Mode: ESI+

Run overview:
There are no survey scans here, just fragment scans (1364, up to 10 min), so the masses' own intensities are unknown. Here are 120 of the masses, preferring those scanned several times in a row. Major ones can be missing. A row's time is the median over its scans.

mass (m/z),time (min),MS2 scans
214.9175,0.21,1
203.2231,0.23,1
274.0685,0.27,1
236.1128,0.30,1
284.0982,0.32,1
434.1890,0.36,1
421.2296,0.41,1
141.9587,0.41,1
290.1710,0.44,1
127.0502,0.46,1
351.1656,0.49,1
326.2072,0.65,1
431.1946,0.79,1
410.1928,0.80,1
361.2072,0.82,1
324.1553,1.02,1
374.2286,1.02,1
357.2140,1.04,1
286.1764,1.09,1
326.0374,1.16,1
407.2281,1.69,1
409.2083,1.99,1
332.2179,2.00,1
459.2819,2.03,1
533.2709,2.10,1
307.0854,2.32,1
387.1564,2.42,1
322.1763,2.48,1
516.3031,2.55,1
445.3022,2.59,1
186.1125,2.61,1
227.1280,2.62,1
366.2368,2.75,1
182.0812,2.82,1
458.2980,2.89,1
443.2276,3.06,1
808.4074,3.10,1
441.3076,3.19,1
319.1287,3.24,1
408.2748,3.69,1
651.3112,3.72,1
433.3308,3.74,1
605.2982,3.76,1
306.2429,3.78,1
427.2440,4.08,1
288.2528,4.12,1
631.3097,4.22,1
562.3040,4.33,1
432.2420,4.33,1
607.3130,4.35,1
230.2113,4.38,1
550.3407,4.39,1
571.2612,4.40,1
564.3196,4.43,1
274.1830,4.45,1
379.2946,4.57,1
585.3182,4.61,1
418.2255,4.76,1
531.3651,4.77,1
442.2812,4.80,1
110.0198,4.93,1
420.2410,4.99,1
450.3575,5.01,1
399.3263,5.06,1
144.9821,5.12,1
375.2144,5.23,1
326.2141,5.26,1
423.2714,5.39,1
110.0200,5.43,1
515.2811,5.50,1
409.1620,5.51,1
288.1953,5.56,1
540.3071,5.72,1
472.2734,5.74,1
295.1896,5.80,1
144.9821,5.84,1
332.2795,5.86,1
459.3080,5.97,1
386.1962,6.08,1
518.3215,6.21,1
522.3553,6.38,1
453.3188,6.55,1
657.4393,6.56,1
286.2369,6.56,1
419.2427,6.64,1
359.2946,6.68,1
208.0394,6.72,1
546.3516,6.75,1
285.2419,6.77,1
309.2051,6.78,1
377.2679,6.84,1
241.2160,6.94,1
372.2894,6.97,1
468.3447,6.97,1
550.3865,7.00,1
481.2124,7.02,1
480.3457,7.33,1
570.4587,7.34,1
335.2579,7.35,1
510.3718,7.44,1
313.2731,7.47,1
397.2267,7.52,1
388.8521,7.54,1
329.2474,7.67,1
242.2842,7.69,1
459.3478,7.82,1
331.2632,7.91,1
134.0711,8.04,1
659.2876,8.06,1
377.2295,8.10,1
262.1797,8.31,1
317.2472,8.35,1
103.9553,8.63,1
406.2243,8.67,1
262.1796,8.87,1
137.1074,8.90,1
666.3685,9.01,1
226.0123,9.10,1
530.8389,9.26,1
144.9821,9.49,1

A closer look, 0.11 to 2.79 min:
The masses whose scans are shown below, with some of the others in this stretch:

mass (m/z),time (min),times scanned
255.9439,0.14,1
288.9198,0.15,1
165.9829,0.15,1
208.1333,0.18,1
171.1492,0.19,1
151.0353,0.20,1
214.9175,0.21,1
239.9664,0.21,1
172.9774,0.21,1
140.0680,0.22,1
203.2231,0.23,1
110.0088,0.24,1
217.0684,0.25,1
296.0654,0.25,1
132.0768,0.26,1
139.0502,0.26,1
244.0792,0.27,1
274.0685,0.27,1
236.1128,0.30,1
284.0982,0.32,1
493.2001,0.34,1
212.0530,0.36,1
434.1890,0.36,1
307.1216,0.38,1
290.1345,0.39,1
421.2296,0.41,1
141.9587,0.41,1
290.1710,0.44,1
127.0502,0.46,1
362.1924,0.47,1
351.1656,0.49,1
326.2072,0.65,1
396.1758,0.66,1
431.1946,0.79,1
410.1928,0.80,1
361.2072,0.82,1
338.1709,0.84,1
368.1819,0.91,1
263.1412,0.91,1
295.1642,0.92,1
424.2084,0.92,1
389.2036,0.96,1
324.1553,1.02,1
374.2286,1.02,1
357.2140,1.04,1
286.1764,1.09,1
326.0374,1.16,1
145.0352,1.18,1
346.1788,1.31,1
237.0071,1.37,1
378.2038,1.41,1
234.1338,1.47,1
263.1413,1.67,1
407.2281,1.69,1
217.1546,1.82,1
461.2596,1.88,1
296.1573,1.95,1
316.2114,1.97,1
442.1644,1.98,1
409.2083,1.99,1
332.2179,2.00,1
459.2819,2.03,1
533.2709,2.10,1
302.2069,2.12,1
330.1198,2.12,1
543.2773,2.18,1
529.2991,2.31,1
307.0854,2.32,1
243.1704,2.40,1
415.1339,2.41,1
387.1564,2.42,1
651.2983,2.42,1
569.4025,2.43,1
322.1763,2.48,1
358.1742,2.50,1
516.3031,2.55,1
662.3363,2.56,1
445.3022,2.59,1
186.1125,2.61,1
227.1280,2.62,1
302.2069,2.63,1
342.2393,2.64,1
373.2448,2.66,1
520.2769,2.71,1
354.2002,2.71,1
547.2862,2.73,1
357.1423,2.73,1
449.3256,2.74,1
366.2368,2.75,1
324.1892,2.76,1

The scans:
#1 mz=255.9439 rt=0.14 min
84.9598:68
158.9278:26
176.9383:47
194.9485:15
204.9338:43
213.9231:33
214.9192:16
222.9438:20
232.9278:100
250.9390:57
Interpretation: Reads as inorganic or metal-containing ion.

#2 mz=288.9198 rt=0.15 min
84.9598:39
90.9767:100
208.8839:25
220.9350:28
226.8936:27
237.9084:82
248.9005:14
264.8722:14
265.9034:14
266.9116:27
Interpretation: Reads as inorganic or metal-containing ion.

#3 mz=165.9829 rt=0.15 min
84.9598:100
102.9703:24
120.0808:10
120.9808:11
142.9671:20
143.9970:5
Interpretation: Reads as inorganic or metal-containing ion.

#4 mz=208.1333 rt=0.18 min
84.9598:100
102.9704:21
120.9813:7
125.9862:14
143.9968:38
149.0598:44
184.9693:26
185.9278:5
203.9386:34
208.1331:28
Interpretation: Tentative composition C12H18NO2+. Some main peaks are unassigned, so the spectrum may be mixed.

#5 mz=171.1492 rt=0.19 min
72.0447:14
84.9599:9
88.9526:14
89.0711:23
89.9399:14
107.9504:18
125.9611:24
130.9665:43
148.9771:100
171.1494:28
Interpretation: Tentative composition C9H19N2O+. Some main peaks are unassigned, so the spectrum may be mixed.

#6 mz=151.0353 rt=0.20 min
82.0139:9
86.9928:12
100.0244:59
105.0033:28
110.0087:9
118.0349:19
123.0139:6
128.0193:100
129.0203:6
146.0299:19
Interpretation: Probably not a sample metabolite as such: magnesium adduct ion, MgC5H7N2O2+.

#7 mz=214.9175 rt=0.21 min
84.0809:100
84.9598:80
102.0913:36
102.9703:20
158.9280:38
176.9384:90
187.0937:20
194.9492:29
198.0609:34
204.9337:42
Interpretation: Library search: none. No confident formula.

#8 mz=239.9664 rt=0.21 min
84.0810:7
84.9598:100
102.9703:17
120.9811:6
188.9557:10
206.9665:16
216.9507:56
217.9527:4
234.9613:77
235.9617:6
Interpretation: Reads as inorganic or metal-containing ion.

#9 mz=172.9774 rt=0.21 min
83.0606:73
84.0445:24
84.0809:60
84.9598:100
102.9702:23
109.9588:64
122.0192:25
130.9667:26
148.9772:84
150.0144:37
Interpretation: Reads as inorganic or metal-containing ion. A better scan would help confirm this.

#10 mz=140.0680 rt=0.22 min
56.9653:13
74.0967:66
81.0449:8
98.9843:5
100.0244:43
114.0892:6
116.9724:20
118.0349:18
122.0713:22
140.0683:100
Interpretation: Tentative composition C5H11NNaO2+. Possibly formed in the source. Some main peaks are unassigned, so the spectrum may be mixed.

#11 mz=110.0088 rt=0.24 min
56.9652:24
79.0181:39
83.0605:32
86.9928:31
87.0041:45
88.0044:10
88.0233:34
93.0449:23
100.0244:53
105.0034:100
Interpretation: Probably not a sample metabolite as such: magnesium adduct ion, MgC3H4NO2+.

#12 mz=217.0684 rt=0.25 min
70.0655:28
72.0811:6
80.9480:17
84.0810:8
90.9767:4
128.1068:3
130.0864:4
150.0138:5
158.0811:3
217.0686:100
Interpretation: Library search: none. No confident formula. By mass alone: 70.0655 C4H8N+. Commonly read as 70.0655 (proline immonium), though other structures fit.

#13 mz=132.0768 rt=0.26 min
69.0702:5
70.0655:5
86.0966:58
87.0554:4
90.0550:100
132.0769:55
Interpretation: Likely Creatine, CN(CC(=O)O)C(=N)N (C4H9N3O2, [M+H]+). Likely class: Carboxylic acids and derivatives.
Structure candidates for C4H9N3O2 [M+H]+, most likely first: Creatine, CN(CC(=O)O)C(=N)N: 0.89 | not listed: 0.11
Fragment ions: m/z 90.0550 C3H8NO2+ loss of CH2N2 | m/z 132.0769 precursor

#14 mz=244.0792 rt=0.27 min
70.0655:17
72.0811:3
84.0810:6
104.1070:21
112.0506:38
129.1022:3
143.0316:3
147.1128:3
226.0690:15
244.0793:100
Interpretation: Likely formula C8H15NO6 ([M+Na]+, ion C8H15NNaO6+).
Fragment ions: m/z 70.0655 C4H8N+ | m/z 72.0811 C4H10N+ | m/z 84.0810 C5H10N+ | m/z 104.1070 C5H14NO+ | m/z 143.0316 C4H8NaO4+ | m/z 226.0690 C8H13NNaO5+ loss of H2O | m/z 244.0793 precursor

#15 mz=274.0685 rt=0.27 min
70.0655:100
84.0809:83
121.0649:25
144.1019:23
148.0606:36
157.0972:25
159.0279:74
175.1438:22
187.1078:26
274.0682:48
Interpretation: Likely Methyl 2-acetamido-2-deoxy-glucopyranoside, COC1OC(CO)C(O)C(O)C1NC(C)=O or a close isomer (C9H17NO6, [M+K]+). Another ion of the same compound would help confirm this.
Fragment ions: m/z 70.0655 C4H8N+ | m/z 84.0809 C5H10N+ | m/z 121.0649 C8H9O+ | m/z 144.1019 C7H14NO2+ | m/z 148.0606 C5H10NO4+ | m/z 274.0682 precursor

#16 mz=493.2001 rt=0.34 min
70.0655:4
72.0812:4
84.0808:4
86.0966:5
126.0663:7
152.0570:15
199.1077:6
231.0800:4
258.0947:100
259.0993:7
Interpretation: Comes out with scan 15, and together they fit one molecule, C9H17NO6, as [M+K]+ there and [2M+Na]+ here. Likely Methyl 2-acetamido-2-deoxy-glucopyranoside, COC1OC(CO)C(O)C(O)C1NC(C)=O or a close isomer (C9H17NO6, [2M+Na]+). Likely class: Organooxygen compounds. Another ion of the same compound would help confirm this.
Fragment ions: m/z 86.0966 C5H12N+ | m/z 199.1077 C9H15N2O3+ | m/z 231.0800 C17H11O+ | m/z 258.0947 C9H17NNaO6+

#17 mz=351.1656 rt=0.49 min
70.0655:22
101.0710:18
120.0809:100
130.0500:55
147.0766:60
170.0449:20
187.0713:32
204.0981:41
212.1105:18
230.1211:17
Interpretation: Likely Gly-Phe-Gln, NCC(=O)NC(Cc1ccccc1)C(=O)NC(CCC(N)=O)C(=O)O or a close isomer (C16H22N4O5, [M+H]+). Likely class: Carboxylic acids and derivatives.
Fragment ions: m/z 70.0655 C4H8N+ | m/z 101.0710 C4H9N2O+ | m/z 120.0809 C8H10N+ | m/z 130.0500 C5H8NO3+ | m/z 147.0766 C5H11N2O3+ | m/z 170.0449 C7H8NO4+ | m/z 187.0713 C7H11N2O4+ | m/z 204.0981 C7H14N3O4+

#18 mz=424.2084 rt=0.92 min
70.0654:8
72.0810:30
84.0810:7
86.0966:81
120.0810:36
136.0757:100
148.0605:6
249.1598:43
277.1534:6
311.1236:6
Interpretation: [M+H]+ of C20H29N3O7; a weak lead is Ile-Tyr-Glu, CCC(C)C(N)C(=O)NC(Cc1ccc(O)cc1)C(=O)NC(CCC(=O)O)C(=O)O or something close to it. A better scan would help confirm this.
Structure candidates for C20H29N3O7 [M+H]+, most likely first: Ile-Tyr-Glu, CCC(C)C(N)C(=O)NC(Cc1ccc(O)cc1)C(=O)NC(CCC(=O)O)C(=O)O: 0.39 | Leu-Tyr-Glu, CC(C)CC(N)C(=O)NC(Cc1ccc(O)cc1)C(=O)NC(CCC(=O)O)C(=O)O: 0.07 | not listed: 0.54
Fragment ions: m/z 70.0654 C4H8N+ | m/z 72.0810 C4H10N+ | m/z 84.0810 C5H10N+ | m/z 86.0966 C5H12N+ | m/z 120.0810 C8H10N+ | m/z 136.0757 C8H10NO+ | m/z 148.0605 C5H10NO4+ | m/z 249.1598 C14H21N2O2+ | m/z 311.1236 C14H19N2O6+

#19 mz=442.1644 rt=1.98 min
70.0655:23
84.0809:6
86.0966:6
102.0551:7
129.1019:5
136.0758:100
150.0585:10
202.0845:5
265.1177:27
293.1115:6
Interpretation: Likely formula C19H27N3O7S ([M+H]+, ion C19H28N3O7S+).
Structure candidates for C19H27N3O7S [M+H]+, most likely first: Tyr-Glu-Met, CSCCC(NC(=O)C(CCC(=O)O)NC(=O)C(N)Cc1ccc(O)cc1)C(=O)O: 0.18 | Glu-Tyr-Met, CSCCC(NC(=O)C(Cc1ccc(O)cc1)NC(=O)C(N)CCC(=O)O)C(=O)O: 0.04 | not listed: 0.78
Fragment ions: m/z 70.0655 C4H8N+ | m/z 84.0809 C5H10N+ | m/z 86.0966 C5H12N+ | m/z 102.0551 C4H8NO2+ | m/z 129.1019 C6H13N2O+ | m/z 136.0758 C8H10NO+ | m/z 150.0585 C5H12NO2S+ | m/z 265.1177 C13H17N2O4+ | m/z 293.1115 C18H17N2S+

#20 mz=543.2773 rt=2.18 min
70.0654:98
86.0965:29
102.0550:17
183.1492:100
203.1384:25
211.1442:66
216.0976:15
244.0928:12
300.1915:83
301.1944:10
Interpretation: Tentative composition C23H39N6O9+.
Fragment ions: m/z 70.0654 C4H8N+ | m/z 86.0965 C5H12N+ | m/z 102.0550 C4H8NO2+ | m/z 183.1492 C10H19N2O+ | m/z 203.1384 C9H19N2O3+ | m/z 211.1442 C11H19N2O2+ | m/z 216.0976 C8H14N3O4+ | m/z 244.0928 C9H14N3O5+ | m/z 300.1915 C14H26N3O4+

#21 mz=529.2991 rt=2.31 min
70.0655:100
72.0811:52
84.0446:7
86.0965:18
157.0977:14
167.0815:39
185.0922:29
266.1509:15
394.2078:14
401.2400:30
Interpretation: Likely formula C23H40N6O8 ([M+H]+, ion C23H41N6O8+).
Fragment ions: m/z 70.0655 C4H8N+ | m/z 72.0811 C4H10N+ | m/z 84.0446 C4H6NO+ | m/z 86.0965 C5H12N+ | m/z 157.0977 C7H13N2O2+ | m/z 167.0815 C8H11N2O2+ | m/z 185.0922 C8H13N2O3+ | m/z 266.1509 C13H20N3O3+ | m/z 394.2078 C18H28N5O5+ | m/z 401.2400 C18H33N4O6+

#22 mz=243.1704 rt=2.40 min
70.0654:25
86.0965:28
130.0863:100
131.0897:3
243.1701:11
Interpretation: Likely formula C12H22N2O3 ([M+H]+, ion C12H23N2O3+). Likely class: Carboxylic acids and derivatives.
Fragment ions: m/z 70.0654 C4H8N+ | m/z 86.0965 C5H12N+ | m/z 130.0863 C6H12NO2+ | m/z 243.1701 precursor

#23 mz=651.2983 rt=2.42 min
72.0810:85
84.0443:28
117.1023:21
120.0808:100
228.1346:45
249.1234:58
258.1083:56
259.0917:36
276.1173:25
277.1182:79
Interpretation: Tentative composition C29H43N6O11+.
Structure candidates for C29H42N6O11 [M+H]+, most likely first: CC(C)C(NC(=O)C(N)CCC(N)=O)C(=O)NC(CCC(=O)O)C(=O)NC(Cc1ccccc1)C(=O)NC(CCC(=O)O)C(=O)O (in silico): 0.09 | CC(NC(=O)C(C)NC(=O)C(CC(=O)O)NC(=O)C(N)CCC(=O)O)C(=O)NC(Cc1ccccc1)C(=O)NC(C(=O)O)C(C)C: 0.03 | not listed: 0.88
Fragment ions: m/z 72.0810 C4H10N+ | m/z 84.0443 C4H6NO+ | m/z 117.1023 C5H13N2O+ | m/z 120.0808 C8H10N+ | m/z 228.1346 C10H18N3O3+ | m/z 249.1234 C13H17N2O3+ | m/z 258.1083 C10H16N3O5+ | m/z 259.0917 C10H15N2O6+ | m/z 276.1173 C8H16N6O5+• | m/z 277.1182 C14H17N2O4+

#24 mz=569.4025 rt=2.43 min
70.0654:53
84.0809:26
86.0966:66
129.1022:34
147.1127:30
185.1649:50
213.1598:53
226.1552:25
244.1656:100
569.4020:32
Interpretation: Likely formula C28H52N6O6 ([M+H]+, ion C28H53N6O6+).
Fragment ions: m/z 70.0654 C4H8N+ | m/z 84.0809 C5H10N+ | m/z 86.0966 C5H12N+ | m/z 129.1022 C6H13N2O+ | m/z 147.1127 C6H15N2O2+ | m/z 185.1649 C10H21N2O+ | m/z 213.1598 C11H21N2O2+ | m/z 226.1552 C11H20N3O2+ | m/z 244.1656 C11H22N3O3+ | m/z 569.4020 precursor

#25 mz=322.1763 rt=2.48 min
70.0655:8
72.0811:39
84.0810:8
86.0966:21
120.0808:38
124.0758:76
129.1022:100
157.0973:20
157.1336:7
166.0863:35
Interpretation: Likely formula C16H23N3O4 ([M+H]+, ion C16H24N3O4+).
Fragment ions: m/z 70.0655 C4H8N+ | m/z 72.0811 C4H10N+ | m/z 84.0810 C5H10N+ | m/z 86.0966 C5H12N+ | m/z 120.0808 C8H10N+ | m/z 124.0758 C7H10NO+ | m/z 129.1022 C6H13N2O+ | m/z 157.0973 C7H13N2O2+ | m/z 157.1336 C8H17N2O+ | m/z 166.0863 C9H12NO2+

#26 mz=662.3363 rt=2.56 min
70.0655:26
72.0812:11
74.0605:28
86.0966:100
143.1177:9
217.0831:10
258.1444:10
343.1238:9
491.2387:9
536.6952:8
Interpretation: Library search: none. No confident formula. By mass alone: 86.0966 C5H12N+, 74.0605 C3H8NO+, 72.0812 C4H10N+, 70.0655 C4H8N+. Commonly read as 86.0966 (leucine or isoleucine immonium), 70.0655 (proline immonium), though other structures fit.

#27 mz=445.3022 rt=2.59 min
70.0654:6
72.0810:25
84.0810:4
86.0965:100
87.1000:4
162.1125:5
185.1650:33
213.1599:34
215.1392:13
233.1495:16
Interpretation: Likely formula C21H40N4O6 ([M+H]+, ion C21H41N4O6+).
Fragment ions: m/z 70.0654 C4H8N+ | m/z 72.0810 C4H10N+ | m/z 86.0965 C5H12N+ | m/z 162.1125 C7H16NO3+ | m/z 185.1650 C10H21N2O+ | m/z 213.1599 C11H21N2O2+ | m/z 215.1392 C10H19N2O3+ | m/z 233.1495 C10H21N2O4+

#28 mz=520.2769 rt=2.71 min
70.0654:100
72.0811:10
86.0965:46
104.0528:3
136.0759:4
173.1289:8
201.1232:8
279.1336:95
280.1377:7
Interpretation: The ion is C25H38N5O7+.
Fragment ions: m/z 70.0654 C4H8N+ | m/z 72.0811 C4H10N+ | m/z 86.0965 C5H12N+ | m/z 173.1289 C8H17N2O2+ | m/z 201.1232 C9H17N2O3+ | m/z 279.1336 C14H19N2O4+

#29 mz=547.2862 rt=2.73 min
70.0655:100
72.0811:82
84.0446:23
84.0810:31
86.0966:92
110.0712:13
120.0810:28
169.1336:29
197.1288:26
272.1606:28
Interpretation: Likely formula C26H38N6O7 ([M+H]+, ion C26H39N6O7+). A better scan would help confirm this.
Structure candidates for C26H38N6O7 [M+H]+, most likely first: CC(C)C(NC(=O)C1CCCN1C(=O)C(Cc1ccccc1)NC(=O)C(N)CCC(N)=O)C(=O)NCC(=O)O (in silico): 0.17 | not listed: 0.83
Fragment ions: m/z 70.0655 C4H8N+ | m/z 72.0811 C4H10N+ | m/z 84.0446 C4H6NO+ | m/z 84.0810 C5H10N+ | m/z 86.0966 C5H12N+ | m/z 110.0712 C5H8N3+ | m/z 120.0810 C8H10N+ | m/z 169.1336 C9H17N2O+ | m/z 197.1288 C10H17N2O2+ | m/z 272.1606 C12H22N3O4+

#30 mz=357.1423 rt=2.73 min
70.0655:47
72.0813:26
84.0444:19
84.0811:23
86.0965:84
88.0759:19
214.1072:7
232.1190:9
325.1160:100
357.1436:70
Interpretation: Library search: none. No confident formula. Losses from the precursor: CH4O to 325.1160. By mass alone: 88.0759 C4H10NO+, 86.0965 C5H12N+, 84.0811 C5H10N+, 84.0444 C4H6NO+, 72.0813 C4H10N+, 70.0655 C4H8N+. Commonly read as 86.0965 (leucine or isoleucine immonium), 84.0811 (lysine or pipecolate immonium), 84.0444 (glutamate or glutamine fragment), though other structures fit.

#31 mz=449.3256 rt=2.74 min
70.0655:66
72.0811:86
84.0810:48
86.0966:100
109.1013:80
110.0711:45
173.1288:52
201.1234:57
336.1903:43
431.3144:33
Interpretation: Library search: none. No confident formula. Losses from the precursor: H2O to 431.3144. By mass alone: 173.1288 C8H17N2O2+, 110.0711 C5H8N3+, 109.1013 C8H13+, 86.0966 C5H12N+, 84.0810 C5H10N+, 72.0811 C4H10N+, 70.0655 C4H8N+. Commonly read as 110.0711 (histidine immonium), 86.0966 (leucine or isoleucine immonium), 84.0810 (lysine or pipecolate immonium), though other structures fit.

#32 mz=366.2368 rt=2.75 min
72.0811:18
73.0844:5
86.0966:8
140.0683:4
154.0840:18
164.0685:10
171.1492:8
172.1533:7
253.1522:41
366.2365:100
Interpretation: Likely formula C17H33N3O4 ([M+Na]+, ion C17H33N3NaO4+).
Fragment ions: m/z 72.0811 C4H10N+ | m/z 86.0966 C5H12N+ | m/z 140.0683 C5H11NNaO2+ | m/z 154.0840 C6H13NNaO2+ | m/z 164.0685 C7H11NNaO2+ | m/z 171.1492 C9H19N2O+ | m/z 253.1522 C11H22N2NaO3+ | m/z 366.2365 precursor

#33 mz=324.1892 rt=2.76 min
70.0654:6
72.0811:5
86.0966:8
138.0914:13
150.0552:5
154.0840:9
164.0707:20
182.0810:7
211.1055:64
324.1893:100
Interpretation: Likely formula C14H27N3O4 ([M+Na]+, ion C14H27N3NaO4+).
Fragment ions: m/z 70.0654 C4H8N+ | m/z 72.0811 C4H10N+ | m/z 86.0966 C5H12N+ | m/z 138.0914 C8H12NO+ | m/z 150.0552 C8H8NO2+ | m/z 154.0840 C6H13NNaO2+ | m/z 164.0707 C9H10NO2+ | m/z 182.0810 C9H12NO3+ | m/z 211.1055 C8H16N2NaO3+ | m/z 324.1893 precursor

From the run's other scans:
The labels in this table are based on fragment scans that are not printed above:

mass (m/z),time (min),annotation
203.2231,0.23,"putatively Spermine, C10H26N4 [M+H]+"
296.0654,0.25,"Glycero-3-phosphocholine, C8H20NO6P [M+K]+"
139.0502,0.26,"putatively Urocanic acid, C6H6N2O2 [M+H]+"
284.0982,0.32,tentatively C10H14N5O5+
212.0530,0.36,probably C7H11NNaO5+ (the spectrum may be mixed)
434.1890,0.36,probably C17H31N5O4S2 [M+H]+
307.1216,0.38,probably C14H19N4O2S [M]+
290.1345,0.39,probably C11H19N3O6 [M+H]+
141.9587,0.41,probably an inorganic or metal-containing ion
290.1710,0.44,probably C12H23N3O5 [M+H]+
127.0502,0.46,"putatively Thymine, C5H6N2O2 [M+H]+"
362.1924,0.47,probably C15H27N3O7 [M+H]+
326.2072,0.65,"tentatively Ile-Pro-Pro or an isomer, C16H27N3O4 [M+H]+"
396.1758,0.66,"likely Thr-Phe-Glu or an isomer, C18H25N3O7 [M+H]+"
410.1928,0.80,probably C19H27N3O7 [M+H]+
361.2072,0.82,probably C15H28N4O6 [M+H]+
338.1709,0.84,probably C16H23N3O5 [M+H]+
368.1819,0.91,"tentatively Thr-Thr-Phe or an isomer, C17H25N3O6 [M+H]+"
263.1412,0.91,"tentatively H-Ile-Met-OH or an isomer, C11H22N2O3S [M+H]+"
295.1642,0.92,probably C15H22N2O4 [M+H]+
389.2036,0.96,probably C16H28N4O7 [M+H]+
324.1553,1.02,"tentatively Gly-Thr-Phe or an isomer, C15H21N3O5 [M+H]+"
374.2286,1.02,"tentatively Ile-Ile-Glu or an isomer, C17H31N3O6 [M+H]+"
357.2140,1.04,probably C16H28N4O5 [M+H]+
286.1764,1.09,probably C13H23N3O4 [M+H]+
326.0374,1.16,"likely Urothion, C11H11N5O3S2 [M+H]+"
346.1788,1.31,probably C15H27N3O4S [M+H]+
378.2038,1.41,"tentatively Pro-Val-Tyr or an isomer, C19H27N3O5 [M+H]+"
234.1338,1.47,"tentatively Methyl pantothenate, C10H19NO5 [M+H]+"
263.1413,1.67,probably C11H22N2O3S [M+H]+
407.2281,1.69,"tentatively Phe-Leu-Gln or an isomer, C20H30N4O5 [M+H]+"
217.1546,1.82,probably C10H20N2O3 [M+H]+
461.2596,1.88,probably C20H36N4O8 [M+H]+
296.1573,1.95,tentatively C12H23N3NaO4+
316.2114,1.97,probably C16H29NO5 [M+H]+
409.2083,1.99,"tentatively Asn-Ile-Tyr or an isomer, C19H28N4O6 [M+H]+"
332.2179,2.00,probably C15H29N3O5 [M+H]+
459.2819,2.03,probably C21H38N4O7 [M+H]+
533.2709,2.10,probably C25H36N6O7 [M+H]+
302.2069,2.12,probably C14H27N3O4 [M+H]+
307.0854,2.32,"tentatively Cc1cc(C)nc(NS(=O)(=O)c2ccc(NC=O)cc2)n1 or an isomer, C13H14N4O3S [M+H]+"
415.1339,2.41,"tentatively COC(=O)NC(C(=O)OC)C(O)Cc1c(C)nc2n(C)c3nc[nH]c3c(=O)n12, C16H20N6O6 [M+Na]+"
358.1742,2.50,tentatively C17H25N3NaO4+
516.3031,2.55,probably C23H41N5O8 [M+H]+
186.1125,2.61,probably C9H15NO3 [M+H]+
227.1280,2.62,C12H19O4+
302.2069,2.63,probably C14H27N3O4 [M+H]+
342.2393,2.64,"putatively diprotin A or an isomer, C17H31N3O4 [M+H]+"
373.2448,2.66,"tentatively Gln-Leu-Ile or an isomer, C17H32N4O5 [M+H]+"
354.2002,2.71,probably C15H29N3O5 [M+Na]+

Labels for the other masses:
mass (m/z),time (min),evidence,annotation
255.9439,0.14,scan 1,probably an inorganic or metal-containing ion
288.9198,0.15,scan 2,probably an inorganic or metal-containing ion
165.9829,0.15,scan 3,probably an inorganic or metal-containing ion
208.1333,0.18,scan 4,tentatively C12H18NO2+ (the spectrum may be mixed)
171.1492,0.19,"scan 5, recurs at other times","tentatively C9H19N2O+ (the spectrum may be mixed) (perhaps background, or a peak's tail)"
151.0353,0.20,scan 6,probably a magnesium adduct ion
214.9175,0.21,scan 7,unknown
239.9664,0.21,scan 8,probably an inorganic or metal-containing ion
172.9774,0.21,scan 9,probably an inorganic or metal-containing ion
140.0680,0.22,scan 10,tentatively C5H11NNaO2+ (the spectrum may be mixed)
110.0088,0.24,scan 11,probably a magnesium adduct ion
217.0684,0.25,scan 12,unknown
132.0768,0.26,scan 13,"likely Creatine, C4H9N3O2 [M+H]+"
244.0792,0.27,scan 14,probably C8H15NO6 [M+Na]+
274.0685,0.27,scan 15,"likely Methyl 2-acetamido-2-deoxy-glucopyranoside or an isomer, C9H17NO6 [M+K]+"
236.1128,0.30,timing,probably [M+H]+ of the molecule that gives 274.0685 (likely Methyl 2-acetamido-2-deoxy-glucopyranoside or an isomer)
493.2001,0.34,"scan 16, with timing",probably [2M+Na]+ of the molecule that gives 274.0685 (likely Methyl 2-acetamido-2-deoxy-glucopyranoside or an isomer)
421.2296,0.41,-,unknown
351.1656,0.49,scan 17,"likely Gly-Phe-Gln or an isomer, C16H22N4O5 [M+H]+"
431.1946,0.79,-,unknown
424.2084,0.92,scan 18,"tentatively Ile-Tyr-Glu or an isomer, C20H29N3O7 [M+H]+"
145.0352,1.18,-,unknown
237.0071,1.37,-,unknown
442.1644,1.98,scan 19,probably C19H27N3O7S [M+H]+
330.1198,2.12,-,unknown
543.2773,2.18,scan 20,tentatively C23H39N6O9+
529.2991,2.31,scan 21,probably C23H40N6O8 [M+H]+
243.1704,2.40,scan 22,probably C12H22N2O3 [M+H]+
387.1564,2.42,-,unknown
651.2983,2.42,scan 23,tentatively C29H43N6O11+
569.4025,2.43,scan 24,probably C28H52N6O6 [M+H]+
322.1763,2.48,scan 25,probably C16H23N3O4 [M+H]+
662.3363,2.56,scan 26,unknown
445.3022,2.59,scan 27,probably C21H40N4O6 [M+H]+
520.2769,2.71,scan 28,C25H38N5O7+
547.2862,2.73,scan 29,probably C26H38N6O7 [M+H]+
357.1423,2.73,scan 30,unknown
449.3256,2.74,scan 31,unknown
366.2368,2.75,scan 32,probably C17H33N3O4 [M+Na]+
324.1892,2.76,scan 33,probably C14H27N3O4 [M+Na]+

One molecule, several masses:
- At 0.27 min, 3 masses probably come from one molecule, likely Methyl 2-acetamido-2-deoxy-glucopyranoside or an isomer (C9H17NO6): 274.0685 [M+K]+, 236.1128 [M+H]+ and 493.2001 [2M+Na]+.